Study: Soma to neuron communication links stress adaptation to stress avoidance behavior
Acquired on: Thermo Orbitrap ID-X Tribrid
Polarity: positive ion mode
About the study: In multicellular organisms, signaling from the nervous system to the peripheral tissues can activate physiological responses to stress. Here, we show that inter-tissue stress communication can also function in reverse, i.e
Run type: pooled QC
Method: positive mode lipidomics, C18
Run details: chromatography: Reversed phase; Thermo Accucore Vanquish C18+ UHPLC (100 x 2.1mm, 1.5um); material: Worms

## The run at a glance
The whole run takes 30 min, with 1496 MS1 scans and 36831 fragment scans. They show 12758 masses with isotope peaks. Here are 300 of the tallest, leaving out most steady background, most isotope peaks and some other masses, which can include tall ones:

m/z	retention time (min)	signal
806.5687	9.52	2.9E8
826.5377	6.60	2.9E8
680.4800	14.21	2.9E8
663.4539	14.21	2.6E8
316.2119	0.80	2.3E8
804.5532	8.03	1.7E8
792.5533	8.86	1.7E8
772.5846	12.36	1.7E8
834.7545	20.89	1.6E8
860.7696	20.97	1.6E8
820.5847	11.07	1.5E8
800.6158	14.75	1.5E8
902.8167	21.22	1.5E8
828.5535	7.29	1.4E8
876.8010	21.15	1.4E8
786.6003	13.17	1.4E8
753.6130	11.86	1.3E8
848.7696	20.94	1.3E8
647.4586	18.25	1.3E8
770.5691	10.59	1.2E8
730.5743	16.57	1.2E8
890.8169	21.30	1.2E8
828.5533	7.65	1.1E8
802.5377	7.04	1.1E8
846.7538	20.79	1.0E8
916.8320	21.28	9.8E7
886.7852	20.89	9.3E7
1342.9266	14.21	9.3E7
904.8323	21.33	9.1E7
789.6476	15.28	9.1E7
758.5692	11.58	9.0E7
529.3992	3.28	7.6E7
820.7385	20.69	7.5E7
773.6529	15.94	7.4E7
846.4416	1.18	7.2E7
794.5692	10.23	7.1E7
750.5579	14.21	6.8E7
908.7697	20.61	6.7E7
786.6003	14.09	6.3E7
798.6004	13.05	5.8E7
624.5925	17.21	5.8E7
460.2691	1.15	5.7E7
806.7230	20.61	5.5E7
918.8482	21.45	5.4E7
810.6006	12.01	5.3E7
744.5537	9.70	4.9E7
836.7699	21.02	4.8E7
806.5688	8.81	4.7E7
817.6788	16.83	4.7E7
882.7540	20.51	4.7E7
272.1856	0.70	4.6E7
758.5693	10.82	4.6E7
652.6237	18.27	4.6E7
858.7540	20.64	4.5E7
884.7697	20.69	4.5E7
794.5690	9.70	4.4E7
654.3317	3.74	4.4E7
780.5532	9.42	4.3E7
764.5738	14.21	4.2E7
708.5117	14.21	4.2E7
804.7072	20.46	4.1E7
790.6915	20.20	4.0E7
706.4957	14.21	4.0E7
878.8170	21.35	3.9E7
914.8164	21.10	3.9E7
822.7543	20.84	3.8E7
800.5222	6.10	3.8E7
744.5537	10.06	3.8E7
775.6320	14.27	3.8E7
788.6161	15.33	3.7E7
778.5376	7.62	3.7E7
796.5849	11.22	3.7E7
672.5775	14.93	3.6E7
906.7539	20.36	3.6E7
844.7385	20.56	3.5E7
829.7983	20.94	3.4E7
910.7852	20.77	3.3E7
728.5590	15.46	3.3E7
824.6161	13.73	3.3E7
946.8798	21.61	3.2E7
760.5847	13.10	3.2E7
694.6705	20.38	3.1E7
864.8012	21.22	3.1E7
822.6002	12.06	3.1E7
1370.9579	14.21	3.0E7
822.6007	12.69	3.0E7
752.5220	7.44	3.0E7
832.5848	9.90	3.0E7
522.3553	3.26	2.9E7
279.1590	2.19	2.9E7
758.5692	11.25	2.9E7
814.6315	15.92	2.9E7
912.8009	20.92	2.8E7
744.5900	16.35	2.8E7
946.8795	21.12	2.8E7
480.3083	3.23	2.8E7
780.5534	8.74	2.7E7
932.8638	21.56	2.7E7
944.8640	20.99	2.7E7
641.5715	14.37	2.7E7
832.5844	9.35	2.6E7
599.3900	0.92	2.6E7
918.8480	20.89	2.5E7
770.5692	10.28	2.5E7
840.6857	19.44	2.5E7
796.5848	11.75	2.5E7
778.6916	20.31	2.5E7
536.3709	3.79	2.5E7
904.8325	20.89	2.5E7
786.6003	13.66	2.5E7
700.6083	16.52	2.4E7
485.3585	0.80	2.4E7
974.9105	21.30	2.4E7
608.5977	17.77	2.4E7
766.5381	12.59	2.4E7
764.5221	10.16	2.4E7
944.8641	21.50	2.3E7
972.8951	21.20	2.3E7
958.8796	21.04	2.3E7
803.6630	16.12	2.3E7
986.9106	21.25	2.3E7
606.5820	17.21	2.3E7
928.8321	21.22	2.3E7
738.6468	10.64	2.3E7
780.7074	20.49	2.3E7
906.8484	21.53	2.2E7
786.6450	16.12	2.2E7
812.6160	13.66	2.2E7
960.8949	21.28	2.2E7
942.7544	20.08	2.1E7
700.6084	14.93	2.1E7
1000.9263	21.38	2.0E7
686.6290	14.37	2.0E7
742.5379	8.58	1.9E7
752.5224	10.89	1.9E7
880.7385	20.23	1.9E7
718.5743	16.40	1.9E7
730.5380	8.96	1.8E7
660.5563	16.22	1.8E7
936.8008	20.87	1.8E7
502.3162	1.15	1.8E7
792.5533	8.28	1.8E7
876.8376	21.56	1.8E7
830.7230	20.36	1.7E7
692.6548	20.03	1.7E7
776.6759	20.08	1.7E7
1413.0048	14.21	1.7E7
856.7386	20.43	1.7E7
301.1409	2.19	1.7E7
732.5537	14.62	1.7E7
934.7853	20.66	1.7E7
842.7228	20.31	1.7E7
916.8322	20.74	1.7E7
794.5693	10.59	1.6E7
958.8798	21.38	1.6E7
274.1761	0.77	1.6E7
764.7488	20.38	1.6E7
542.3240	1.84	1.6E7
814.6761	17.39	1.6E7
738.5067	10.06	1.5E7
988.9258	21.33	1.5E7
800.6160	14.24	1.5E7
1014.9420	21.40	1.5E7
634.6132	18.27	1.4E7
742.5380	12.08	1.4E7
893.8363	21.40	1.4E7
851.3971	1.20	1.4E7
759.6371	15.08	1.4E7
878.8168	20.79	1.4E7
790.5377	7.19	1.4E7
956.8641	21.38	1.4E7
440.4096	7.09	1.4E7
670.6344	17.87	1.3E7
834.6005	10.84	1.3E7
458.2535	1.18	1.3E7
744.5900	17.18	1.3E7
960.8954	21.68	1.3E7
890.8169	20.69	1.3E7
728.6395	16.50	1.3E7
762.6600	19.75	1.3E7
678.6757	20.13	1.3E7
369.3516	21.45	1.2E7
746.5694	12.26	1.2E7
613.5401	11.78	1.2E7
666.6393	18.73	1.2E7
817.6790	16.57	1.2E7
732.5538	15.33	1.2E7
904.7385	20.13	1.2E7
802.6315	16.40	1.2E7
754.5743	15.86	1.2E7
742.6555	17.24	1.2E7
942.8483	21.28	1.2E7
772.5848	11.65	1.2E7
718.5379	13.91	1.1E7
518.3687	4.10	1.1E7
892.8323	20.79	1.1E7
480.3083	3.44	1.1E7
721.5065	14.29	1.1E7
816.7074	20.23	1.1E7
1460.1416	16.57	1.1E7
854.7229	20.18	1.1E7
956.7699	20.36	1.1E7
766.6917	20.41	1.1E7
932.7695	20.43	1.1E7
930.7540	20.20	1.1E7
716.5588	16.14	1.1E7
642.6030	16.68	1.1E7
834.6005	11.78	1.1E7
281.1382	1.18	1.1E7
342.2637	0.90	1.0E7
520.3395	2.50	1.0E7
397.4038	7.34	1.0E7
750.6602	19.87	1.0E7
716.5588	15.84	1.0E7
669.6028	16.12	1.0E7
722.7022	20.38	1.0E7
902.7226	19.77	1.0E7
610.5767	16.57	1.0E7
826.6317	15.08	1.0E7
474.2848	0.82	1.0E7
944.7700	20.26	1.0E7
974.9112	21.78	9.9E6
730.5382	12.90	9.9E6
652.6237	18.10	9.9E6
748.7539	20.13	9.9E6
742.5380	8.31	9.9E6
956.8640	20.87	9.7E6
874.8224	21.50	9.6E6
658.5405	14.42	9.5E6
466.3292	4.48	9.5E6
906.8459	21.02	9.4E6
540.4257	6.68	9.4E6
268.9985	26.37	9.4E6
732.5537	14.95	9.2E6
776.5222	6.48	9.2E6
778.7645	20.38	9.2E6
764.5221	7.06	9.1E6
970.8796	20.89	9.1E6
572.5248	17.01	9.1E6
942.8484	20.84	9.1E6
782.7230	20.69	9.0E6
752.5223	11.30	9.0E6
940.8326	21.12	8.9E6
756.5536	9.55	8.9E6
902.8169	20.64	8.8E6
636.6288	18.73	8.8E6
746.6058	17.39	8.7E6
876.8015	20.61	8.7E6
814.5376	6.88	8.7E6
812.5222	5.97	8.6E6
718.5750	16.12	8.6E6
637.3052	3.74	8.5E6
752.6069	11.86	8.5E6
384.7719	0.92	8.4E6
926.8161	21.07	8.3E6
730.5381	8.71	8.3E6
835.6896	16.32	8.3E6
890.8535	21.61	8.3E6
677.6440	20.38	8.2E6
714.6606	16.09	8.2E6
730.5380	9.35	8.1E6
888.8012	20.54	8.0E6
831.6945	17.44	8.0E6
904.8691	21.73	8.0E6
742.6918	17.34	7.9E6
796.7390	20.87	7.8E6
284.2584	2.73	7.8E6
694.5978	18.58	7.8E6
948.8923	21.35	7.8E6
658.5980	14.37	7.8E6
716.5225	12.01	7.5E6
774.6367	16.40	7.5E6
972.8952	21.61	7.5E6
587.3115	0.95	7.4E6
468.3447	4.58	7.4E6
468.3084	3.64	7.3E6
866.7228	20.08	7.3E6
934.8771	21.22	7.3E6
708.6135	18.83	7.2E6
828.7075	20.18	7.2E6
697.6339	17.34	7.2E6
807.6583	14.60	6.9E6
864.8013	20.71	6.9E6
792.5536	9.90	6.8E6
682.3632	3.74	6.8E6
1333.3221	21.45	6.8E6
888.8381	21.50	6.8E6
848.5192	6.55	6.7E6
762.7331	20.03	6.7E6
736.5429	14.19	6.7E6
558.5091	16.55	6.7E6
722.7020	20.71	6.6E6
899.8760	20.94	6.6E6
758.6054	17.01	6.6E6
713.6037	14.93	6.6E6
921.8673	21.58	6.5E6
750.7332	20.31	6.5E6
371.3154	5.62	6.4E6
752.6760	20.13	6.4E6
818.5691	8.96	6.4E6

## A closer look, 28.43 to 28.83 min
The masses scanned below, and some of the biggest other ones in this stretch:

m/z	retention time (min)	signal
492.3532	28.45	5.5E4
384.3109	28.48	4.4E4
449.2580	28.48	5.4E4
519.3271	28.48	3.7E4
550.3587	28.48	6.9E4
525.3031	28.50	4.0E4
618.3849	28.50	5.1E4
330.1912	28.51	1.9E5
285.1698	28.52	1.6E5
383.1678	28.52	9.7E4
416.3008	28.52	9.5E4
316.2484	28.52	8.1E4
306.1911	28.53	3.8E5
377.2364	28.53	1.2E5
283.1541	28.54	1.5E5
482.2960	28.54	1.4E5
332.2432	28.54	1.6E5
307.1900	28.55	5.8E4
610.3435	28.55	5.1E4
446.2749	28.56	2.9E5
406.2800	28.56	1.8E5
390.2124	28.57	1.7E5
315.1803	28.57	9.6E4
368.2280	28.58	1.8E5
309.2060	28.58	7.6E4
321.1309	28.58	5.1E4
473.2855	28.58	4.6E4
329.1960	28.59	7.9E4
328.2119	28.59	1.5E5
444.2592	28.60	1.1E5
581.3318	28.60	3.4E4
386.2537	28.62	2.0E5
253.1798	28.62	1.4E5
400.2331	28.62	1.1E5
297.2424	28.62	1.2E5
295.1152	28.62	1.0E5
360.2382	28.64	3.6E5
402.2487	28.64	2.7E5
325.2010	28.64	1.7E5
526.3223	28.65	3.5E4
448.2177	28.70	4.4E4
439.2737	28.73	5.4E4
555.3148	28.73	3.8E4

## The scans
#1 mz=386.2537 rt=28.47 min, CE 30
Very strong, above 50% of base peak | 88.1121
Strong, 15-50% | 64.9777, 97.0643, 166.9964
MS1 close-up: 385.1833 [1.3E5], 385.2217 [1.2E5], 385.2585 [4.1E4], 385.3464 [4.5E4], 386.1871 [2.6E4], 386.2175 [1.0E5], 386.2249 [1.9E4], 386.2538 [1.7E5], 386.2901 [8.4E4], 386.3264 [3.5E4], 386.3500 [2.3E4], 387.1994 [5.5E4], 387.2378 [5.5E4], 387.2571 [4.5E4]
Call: The ion is C20H36NO6+. This scan alone may not settle the call. (p = 0.93) The spectrum may be mixed.
Peak formulas, by exact mass: 97.0643: C6H9O+ | 88.1121: C5H14N+

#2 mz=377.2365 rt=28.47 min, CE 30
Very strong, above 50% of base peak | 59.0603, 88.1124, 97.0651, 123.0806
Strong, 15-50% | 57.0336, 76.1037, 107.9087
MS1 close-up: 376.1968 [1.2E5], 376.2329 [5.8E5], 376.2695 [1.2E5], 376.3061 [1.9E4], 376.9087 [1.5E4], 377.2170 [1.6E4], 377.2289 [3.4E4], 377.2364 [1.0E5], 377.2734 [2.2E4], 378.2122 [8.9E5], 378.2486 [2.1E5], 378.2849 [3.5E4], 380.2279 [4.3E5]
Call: Tentative composition C18H34NO7+. The selected precursor is its M+1 isotope peak. (p = 0.86) The spectrum may be mixed.

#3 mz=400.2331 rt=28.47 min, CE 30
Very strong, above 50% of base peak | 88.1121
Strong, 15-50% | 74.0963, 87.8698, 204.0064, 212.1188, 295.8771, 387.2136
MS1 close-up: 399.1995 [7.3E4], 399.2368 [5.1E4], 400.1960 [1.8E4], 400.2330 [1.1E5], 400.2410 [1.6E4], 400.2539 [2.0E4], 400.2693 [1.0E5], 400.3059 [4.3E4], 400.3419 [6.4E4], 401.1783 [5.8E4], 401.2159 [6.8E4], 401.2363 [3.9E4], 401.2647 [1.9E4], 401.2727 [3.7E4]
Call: Tentative composition C20H34NO7+. This scan alone may not settle the call. (p = 0.88) The spectrum may be mixed.
Peak formulas, by exact mass: 212.1188: C15H16O+• | 88.1121: C5H14N+ | 74.0963: C4H12N+

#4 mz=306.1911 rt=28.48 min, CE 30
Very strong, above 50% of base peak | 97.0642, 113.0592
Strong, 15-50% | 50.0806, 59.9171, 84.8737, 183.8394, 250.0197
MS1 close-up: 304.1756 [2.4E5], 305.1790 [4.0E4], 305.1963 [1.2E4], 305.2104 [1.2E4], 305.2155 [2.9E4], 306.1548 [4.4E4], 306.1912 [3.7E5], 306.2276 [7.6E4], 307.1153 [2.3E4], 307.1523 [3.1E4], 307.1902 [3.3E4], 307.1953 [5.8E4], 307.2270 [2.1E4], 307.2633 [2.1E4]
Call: Tentative composition C14H28NO6+. Much of the strong signal is not assigned to this ion.

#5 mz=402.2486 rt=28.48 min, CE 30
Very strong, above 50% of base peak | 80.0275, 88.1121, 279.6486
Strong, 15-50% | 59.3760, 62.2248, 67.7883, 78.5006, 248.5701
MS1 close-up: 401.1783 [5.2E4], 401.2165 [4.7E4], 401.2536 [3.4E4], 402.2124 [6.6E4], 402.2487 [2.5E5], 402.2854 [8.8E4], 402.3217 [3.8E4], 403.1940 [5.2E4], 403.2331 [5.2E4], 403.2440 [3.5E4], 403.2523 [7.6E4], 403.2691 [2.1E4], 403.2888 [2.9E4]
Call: Tentative composition C20H36NO7+. This scan alone may not settle the call. Much of the strong signal is not assigned to this ion.

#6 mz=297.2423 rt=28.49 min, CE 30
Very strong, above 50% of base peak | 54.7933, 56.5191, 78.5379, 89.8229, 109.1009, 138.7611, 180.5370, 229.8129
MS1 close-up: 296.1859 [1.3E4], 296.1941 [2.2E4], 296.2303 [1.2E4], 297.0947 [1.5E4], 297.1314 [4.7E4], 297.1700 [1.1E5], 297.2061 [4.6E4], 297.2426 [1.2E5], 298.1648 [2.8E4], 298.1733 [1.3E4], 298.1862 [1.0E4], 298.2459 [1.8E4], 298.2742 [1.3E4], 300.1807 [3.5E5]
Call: The ion is C18H33O3+. This scan alone may not settle the call. Much of the strong signal is not assigned to this ion. The spectrum may be mixed.

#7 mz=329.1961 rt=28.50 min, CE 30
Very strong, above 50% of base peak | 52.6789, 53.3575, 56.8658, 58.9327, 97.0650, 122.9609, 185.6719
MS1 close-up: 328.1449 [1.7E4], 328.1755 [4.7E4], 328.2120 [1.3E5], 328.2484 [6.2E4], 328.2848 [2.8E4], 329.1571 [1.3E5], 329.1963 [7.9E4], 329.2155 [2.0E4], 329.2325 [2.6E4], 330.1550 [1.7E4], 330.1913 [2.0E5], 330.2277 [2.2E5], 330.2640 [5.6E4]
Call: Tentative composition C17H29O6+. Another ion of the same compound would help confirm this. Much of the strong signal is not assigned to this ion. The spectrum may be mixed.

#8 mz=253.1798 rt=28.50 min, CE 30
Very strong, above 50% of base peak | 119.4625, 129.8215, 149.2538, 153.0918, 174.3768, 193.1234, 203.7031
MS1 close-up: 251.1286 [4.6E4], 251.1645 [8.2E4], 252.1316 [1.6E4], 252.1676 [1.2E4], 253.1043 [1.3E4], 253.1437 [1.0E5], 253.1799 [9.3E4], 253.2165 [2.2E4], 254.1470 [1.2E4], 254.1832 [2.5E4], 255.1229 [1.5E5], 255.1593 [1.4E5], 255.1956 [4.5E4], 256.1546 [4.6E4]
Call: Tentative composition C15H25O3+. This scan alone may not settle the call. Much of the strong signal is not assigned to this ion. The spectrum may be mixed.

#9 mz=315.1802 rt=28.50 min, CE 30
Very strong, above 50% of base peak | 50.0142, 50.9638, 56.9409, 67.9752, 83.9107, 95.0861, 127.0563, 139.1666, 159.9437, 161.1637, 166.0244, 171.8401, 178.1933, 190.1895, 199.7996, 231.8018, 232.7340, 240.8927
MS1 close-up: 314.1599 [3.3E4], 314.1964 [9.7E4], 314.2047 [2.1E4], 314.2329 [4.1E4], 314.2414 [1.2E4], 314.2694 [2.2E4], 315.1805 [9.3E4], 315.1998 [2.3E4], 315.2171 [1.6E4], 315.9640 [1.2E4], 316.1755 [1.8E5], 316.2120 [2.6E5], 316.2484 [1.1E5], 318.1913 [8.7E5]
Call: Tentative composition C16H27O6+. Another ion of the same compound would help confirm this. Much of the strong signal is not assigned to this ion.

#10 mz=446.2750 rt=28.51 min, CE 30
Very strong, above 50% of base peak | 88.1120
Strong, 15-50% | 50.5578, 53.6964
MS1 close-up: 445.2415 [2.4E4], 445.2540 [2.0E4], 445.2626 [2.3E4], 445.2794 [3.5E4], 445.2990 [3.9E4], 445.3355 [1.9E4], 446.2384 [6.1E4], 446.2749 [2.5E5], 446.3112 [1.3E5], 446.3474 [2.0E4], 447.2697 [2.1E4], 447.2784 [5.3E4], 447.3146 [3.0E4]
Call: Tentative composition C22H40NO8+. This scan alone may not settle the call. (p = 0.83).
Peak formulas, by exact mass: 88.1120: C5H14N+

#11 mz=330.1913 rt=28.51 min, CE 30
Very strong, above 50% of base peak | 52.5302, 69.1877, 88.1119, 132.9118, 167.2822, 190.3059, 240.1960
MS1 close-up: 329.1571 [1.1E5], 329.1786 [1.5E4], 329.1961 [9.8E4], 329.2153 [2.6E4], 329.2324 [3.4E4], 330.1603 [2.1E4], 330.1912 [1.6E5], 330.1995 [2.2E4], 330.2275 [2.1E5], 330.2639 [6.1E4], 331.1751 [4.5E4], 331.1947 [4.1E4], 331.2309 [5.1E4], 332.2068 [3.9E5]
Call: The ion is C16H28NO6+. This scan alone may not settle the call. Much of the strong signal is not assigned to this ion. The spectrum may be mixed.

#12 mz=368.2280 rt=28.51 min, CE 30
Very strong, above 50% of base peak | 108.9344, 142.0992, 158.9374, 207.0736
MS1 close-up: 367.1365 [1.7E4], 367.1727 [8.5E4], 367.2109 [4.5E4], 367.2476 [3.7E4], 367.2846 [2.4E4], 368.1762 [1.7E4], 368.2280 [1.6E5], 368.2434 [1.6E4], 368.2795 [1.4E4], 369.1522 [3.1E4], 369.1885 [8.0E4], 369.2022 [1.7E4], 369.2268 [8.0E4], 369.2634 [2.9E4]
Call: The ion is C16H34NO8+. Another ion of the same compound would help confirm this. Much of the strong signal is not assigned to this ion.

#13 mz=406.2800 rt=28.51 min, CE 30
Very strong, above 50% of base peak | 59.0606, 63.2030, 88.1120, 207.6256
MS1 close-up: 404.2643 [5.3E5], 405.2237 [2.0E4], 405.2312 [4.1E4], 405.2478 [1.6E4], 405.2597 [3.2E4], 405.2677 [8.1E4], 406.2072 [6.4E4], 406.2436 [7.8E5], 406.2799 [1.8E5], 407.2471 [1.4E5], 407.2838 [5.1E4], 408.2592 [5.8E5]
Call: Tentative composition C20H40NO7+. This scan alone may not settle the call. Much of the strong signal is not assigned to this ion. The spectrum may be mixed.

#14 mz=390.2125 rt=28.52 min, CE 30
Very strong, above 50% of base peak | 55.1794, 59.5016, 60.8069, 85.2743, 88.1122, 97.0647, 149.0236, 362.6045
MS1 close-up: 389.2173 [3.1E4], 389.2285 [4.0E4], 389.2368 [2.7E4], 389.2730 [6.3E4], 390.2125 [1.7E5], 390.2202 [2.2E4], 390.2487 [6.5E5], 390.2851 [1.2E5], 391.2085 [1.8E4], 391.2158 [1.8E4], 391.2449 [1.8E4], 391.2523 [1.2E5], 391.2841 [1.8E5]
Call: Tentative composition C18H32NO8+. This scan alone may not settle the call. Much of the strong signal is not assigned to this ion. The spectrum may be mixed.

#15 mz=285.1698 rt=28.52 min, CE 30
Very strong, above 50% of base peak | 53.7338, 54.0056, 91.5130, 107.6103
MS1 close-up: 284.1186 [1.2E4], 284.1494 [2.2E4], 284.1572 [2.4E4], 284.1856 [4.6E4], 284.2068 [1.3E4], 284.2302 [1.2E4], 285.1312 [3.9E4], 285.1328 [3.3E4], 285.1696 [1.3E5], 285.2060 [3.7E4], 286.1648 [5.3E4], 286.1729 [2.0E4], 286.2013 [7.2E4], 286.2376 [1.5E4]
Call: Tentative composition C15H25O5+. Another ion of the same compound would help confirm this. Much of the strong signal is not assigned to this ion.

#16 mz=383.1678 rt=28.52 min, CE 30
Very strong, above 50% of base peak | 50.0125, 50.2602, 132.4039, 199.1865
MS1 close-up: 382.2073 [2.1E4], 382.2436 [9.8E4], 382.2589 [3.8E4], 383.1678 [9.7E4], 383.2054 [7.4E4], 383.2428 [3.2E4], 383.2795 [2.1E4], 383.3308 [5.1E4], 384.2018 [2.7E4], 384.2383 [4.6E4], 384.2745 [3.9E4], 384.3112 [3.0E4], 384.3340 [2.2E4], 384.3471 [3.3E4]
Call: Tentative composition C17H28NaO8+. Another ion of the same compound would help confirm this. The spectrum may be mixed.

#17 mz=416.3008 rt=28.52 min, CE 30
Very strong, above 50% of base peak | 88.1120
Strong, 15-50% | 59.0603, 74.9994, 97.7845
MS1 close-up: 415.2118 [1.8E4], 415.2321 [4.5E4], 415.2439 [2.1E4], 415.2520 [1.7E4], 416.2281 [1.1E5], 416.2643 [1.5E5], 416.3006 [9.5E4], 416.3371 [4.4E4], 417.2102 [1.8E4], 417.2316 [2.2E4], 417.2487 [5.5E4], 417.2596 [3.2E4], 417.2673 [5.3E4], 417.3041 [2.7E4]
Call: Tentative composition C22H42NO6+. This scan alone may not settle the call. Much of the strong signal is not assigned to this ion. The spectrum may be mixed.

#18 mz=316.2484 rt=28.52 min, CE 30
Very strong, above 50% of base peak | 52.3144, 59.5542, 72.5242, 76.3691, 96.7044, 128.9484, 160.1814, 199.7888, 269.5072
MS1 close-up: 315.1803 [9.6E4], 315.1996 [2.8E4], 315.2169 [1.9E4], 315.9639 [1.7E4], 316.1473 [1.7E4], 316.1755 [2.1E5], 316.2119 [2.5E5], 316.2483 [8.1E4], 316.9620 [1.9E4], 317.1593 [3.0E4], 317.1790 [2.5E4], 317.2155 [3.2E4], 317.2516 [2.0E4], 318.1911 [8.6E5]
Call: The ion is C17H34NO4+. This scan alone may not settle the call. Much of the strong signal is not assigned to this ion. The spectrum may be mixed.

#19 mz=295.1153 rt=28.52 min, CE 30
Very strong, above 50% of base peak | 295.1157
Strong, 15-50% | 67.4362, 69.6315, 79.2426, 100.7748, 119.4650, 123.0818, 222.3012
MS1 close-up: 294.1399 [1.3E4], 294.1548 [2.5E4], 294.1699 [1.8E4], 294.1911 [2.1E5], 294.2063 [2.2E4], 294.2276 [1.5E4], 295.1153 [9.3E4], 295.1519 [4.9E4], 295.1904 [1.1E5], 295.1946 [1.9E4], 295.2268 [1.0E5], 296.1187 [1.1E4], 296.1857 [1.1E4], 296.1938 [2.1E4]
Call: The ion is C13H20NaO6+. Another ion of the same compound would help confirm this. The spectrum may be mixed.

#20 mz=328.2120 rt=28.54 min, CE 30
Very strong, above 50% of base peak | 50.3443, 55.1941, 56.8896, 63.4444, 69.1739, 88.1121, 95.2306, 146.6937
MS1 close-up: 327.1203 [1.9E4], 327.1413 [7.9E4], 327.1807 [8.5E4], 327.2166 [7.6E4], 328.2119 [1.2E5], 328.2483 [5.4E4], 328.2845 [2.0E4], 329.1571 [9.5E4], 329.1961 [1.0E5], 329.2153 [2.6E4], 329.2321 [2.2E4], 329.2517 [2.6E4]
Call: The ion is C17H30NO5+. This scan alone may not settle the call. Much of the strong signal is not assigned to this ion. The spectrum may be mixed.

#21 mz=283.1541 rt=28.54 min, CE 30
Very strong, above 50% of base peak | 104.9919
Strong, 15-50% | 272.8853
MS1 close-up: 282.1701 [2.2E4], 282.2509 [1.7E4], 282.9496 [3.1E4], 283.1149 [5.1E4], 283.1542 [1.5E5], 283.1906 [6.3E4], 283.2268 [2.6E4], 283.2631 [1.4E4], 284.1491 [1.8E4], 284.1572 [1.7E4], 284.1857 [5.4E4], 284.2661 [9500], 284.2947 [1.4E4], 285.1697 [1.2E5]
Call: Tentative composition C15H23O5+. Another ion of the same compound would help confirm this. Much of the strong signal is not assigned to this ion. The spectrum may be mixed.

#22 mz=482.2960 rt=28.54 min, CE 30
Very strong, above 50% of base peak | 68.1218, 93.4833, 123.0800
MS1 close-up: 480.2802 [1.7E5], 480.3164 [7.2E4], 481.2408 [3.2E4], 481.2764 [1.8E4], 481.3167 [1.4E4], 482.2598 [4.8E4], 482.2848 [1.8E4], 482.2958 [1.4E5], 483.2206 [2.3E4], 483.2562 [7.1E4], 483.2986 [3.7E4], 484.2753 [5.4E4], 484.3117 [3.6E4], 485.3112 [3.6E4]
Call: Tentative composition C22H44NO10+. Another ion of the same compound would help confirm this. Much of the strong signal is not assigned to this ion.

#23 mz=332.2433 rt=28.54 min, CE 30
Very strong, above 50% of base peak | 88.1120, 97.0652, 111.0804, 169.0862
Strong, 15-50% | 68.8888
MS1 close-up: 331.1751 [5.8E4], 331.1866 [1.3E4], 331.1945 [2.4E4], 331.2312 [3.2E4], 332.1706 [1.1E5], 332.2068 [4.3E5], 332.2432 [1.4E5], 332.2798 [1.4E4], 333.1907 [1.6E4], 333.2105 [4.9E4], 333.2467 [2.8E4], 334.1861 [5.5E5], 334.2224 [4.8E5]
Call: Tentative composition C17H34NO5+. This scan alone may not settle the call. (p = 0.88) The spectrum may be mixed.
Peak formulas, by exact mass: 169.0862: C9H13O3+ | 111.0804: C7H11O+ | 97.0652: C6H9O+ | 88.1120: C5H14N+

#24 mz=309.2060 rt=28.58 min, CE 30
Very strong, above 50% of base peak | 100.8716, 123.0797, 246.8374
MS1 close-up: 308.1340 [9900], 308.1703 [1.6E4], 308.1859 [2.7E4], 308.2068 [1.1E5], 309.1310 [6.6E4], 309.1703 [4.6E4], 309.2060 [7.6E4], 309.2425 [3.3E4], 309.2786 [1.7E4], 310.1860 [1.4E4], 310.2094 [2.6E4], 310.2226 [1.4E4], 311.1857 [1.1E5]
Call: Tentative composition C18H29O4+. The spectrum may be mixed.

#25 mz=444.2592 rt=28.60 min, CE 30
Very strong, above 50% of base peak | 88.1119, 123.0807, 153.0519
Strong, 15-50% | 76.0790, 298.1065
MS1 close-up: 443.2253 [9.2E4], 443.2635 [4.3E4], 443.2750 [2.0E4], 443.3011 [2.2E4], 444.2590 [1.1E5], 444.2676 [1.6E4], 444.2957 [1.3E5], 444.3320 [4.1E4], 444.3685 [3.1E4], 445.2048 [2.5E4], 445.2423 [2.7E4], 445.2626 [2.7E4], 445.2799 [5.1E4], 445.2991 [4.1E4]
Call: Tentative composition C22H38NO8+. (p = 0.64) The spectrum may be mixed.
Peak formulas, by exact mass: 123.0807: C8H11O+ | 88.1119: C5H14N+

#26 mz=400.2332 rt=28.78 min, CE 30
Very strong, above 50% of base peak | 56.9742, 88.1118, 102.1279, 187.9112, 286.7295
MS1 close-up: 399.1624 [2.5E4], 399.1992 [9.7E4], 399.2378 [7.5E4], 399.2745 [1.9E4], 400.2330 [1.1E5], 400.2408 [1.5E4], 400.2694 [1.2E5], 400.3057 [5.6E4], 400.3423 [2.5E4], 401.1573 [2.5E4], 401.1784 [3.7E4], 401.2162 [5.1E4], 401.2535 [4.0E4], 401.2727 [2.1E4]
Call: Tentative composition C20H34NO7+. This scan alone may not settle the call. Much of the strong signal is not assigned to this ion. The spectrum may be mixed.

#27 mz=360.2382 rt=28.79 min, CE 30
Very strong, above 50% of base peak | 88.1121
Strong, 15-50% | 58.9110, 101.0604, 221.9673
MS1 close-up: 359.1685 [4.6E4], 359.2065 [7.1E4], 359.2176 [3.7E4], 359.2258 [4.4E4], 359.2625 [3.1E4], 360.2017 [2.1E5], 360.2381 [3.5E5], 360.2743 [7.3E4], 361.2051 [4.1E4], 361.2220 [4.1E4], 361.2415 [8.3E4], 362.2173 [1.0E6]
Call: Tentative composition C18H34NO6+. (p = 0.54).
Peak formulas, by exact mass: 101.0604: C5H9O2+ | 88.1121: C5H14N+

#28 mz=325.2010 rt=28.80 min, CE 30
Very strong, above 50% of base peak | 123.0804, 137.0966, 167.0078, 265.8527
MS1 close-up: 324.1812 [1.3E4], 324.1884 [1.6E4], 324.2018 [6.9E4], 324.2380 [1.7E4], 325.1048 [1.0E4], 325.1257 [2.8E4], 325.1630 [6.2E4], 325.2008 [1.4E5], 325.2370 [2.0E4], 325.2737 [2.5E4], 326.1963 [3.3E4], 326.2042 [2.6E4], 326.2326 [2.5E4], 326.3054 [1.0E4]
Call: The ion is C18H29O5+. This scan alone may not settle the call. (p = 0.94) The spectrum may be mixed.
Ranked candidates for C18H28O5 [M+H]+: CC(C)CC1C(=O)OC2OC3(C)CCC4C(C)CCC1C24OO3, p=0.33 | C=C(C)OC1OC2OC3(C)CCC4C(C)CCC(C1C)C24OO3, p=0.05 | CC(C)C1C(=O)OC2OC3(C)CCC4C(C)CCC1(C)C24OO3, p=0.03 | none of these, p=0.59
Peak formulas, by exact mass: 137.0966: C9H13O+ | 123.0804: C8H11O+

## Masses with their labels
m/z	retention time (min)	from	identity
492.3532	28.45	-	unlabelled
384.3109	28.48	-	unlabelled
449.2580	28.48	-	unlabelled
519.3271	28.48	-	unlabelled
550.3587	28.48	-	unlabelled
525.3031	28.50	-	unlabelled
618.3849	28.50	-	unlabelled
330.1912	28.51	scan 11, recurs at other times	probably C16H28NO6+ (the spectrum may be mixed) (perhaps background, or a peak's tail)
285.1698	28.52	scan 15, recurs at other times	tentatively C15H25O5+ (the spectrum may be mixed) (perhaps background, or a peak's tail)
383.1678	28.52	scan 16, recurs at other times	tentatively C17H28NaO8+ (the spectrum may be mixed) (perhaps background, or a peak's tail)
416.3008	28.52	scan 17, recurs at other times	tentatively C22H42NO6+ (the spectrum may be mixed) (perhaps background, or a peak's tail)
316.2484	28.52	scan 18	probably C17H34NO4+ (the spectrum may be mixed)
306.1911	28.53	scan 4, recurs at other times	tentatively C14H28NO6+ (the spectrum may be mixed) (perhaps background, or a peak's tail)
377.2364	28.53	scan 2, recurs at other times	perhaps an isotope peak of C18H34NO7+ (perhaps background, or a peak's tail)
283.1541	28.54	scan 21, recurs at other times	tentatively C15H23O5+ (the spectrum may be mixed) (perhaps background, or a peak's tail)
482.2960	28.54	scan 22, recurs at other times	tentatively C22H44NO10+ (the spectrum may be mixed) (perhaps background, or a peak's tail)
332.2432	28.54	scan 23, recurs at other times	tentatively C17H34NO5+ (the spectrum may be mixed) (perhaps background, or a peak's tail)
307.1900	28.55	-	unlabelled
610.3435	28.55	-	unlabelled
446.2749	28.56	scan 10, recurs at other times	tentatively C22H40NO8+ (perhaps background, or a peak's tail)
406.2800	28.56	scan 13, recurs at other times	tentatively C20H40NO7+ (the spectrum may be mixed) (perhaps background, or a peak's tail)
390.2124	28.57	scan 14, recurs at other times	tentatively C18H32NO8+ (the spectrum may be mixed) (perhaps background, or a peak's tail)
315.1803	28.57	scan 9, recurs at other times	tentatively C16H27O6+ (the spectrum may be mixed) (perhaps background, or a peak's tail)
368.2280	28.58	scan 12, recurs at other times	probably C16H34NO8+ (the spectrum may be mixed) (perhaps background, or a peak's tail)
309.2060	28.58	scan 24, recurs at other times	tentatively C18H29O4+ (the spectrum may be mixed) (perhaps background, or a peak's tail)
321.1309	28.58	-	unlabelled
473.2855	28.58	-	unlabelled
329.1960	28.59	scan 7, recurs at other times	tentatively C17H29O6+ (the spectrum may be mixed) (perhaps background, or a peak's tail)
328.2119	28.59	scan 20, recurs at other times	probably C17H30NO5+ (the spectrum may be mixed) (perhaps background, or a peak's tail)
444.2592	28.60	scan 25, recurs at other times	tentatively C22H38NO8+ (the spectrum may be mixed) (perhaps background, or a peak's tail)
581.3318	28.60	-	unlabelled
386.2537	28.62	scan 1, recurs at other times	probably C20H36NO6+ (the spectrum may be mixed) (perhaps background, or a peak's tail)
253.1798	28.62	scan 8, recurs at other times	tentatively C15H25O3+ (the spectrum may be mixed) (perhaps background, or a peak's tail)
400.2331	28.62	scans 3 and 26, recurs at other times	tentatively C20H34NO7+ (the spectrum may be mixed) (perhaps background, or a peak's tail)
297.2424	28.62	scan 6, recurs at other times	probably C18H33O3+ (the spectrum may be mixed) (perhaps background, or a peak's tail)
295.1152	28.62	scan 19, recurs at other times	probably C13H20NaO6+ (the spectrum may be mixed) (perhaps background, or a peak's tail)
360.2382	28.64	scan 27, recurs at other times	tentatively C18H34NO6+ (perhaps background, or a peak's tail)
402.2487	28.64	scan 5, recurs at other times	tentatively C20H36NO7+ (the spectrum may be mixed) (perhaps background, or a peak's tail)
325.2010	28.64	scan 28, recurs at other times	probably C18H29O5+ (the spectrum may be mixed) (perhaps background, or a peak's tail)
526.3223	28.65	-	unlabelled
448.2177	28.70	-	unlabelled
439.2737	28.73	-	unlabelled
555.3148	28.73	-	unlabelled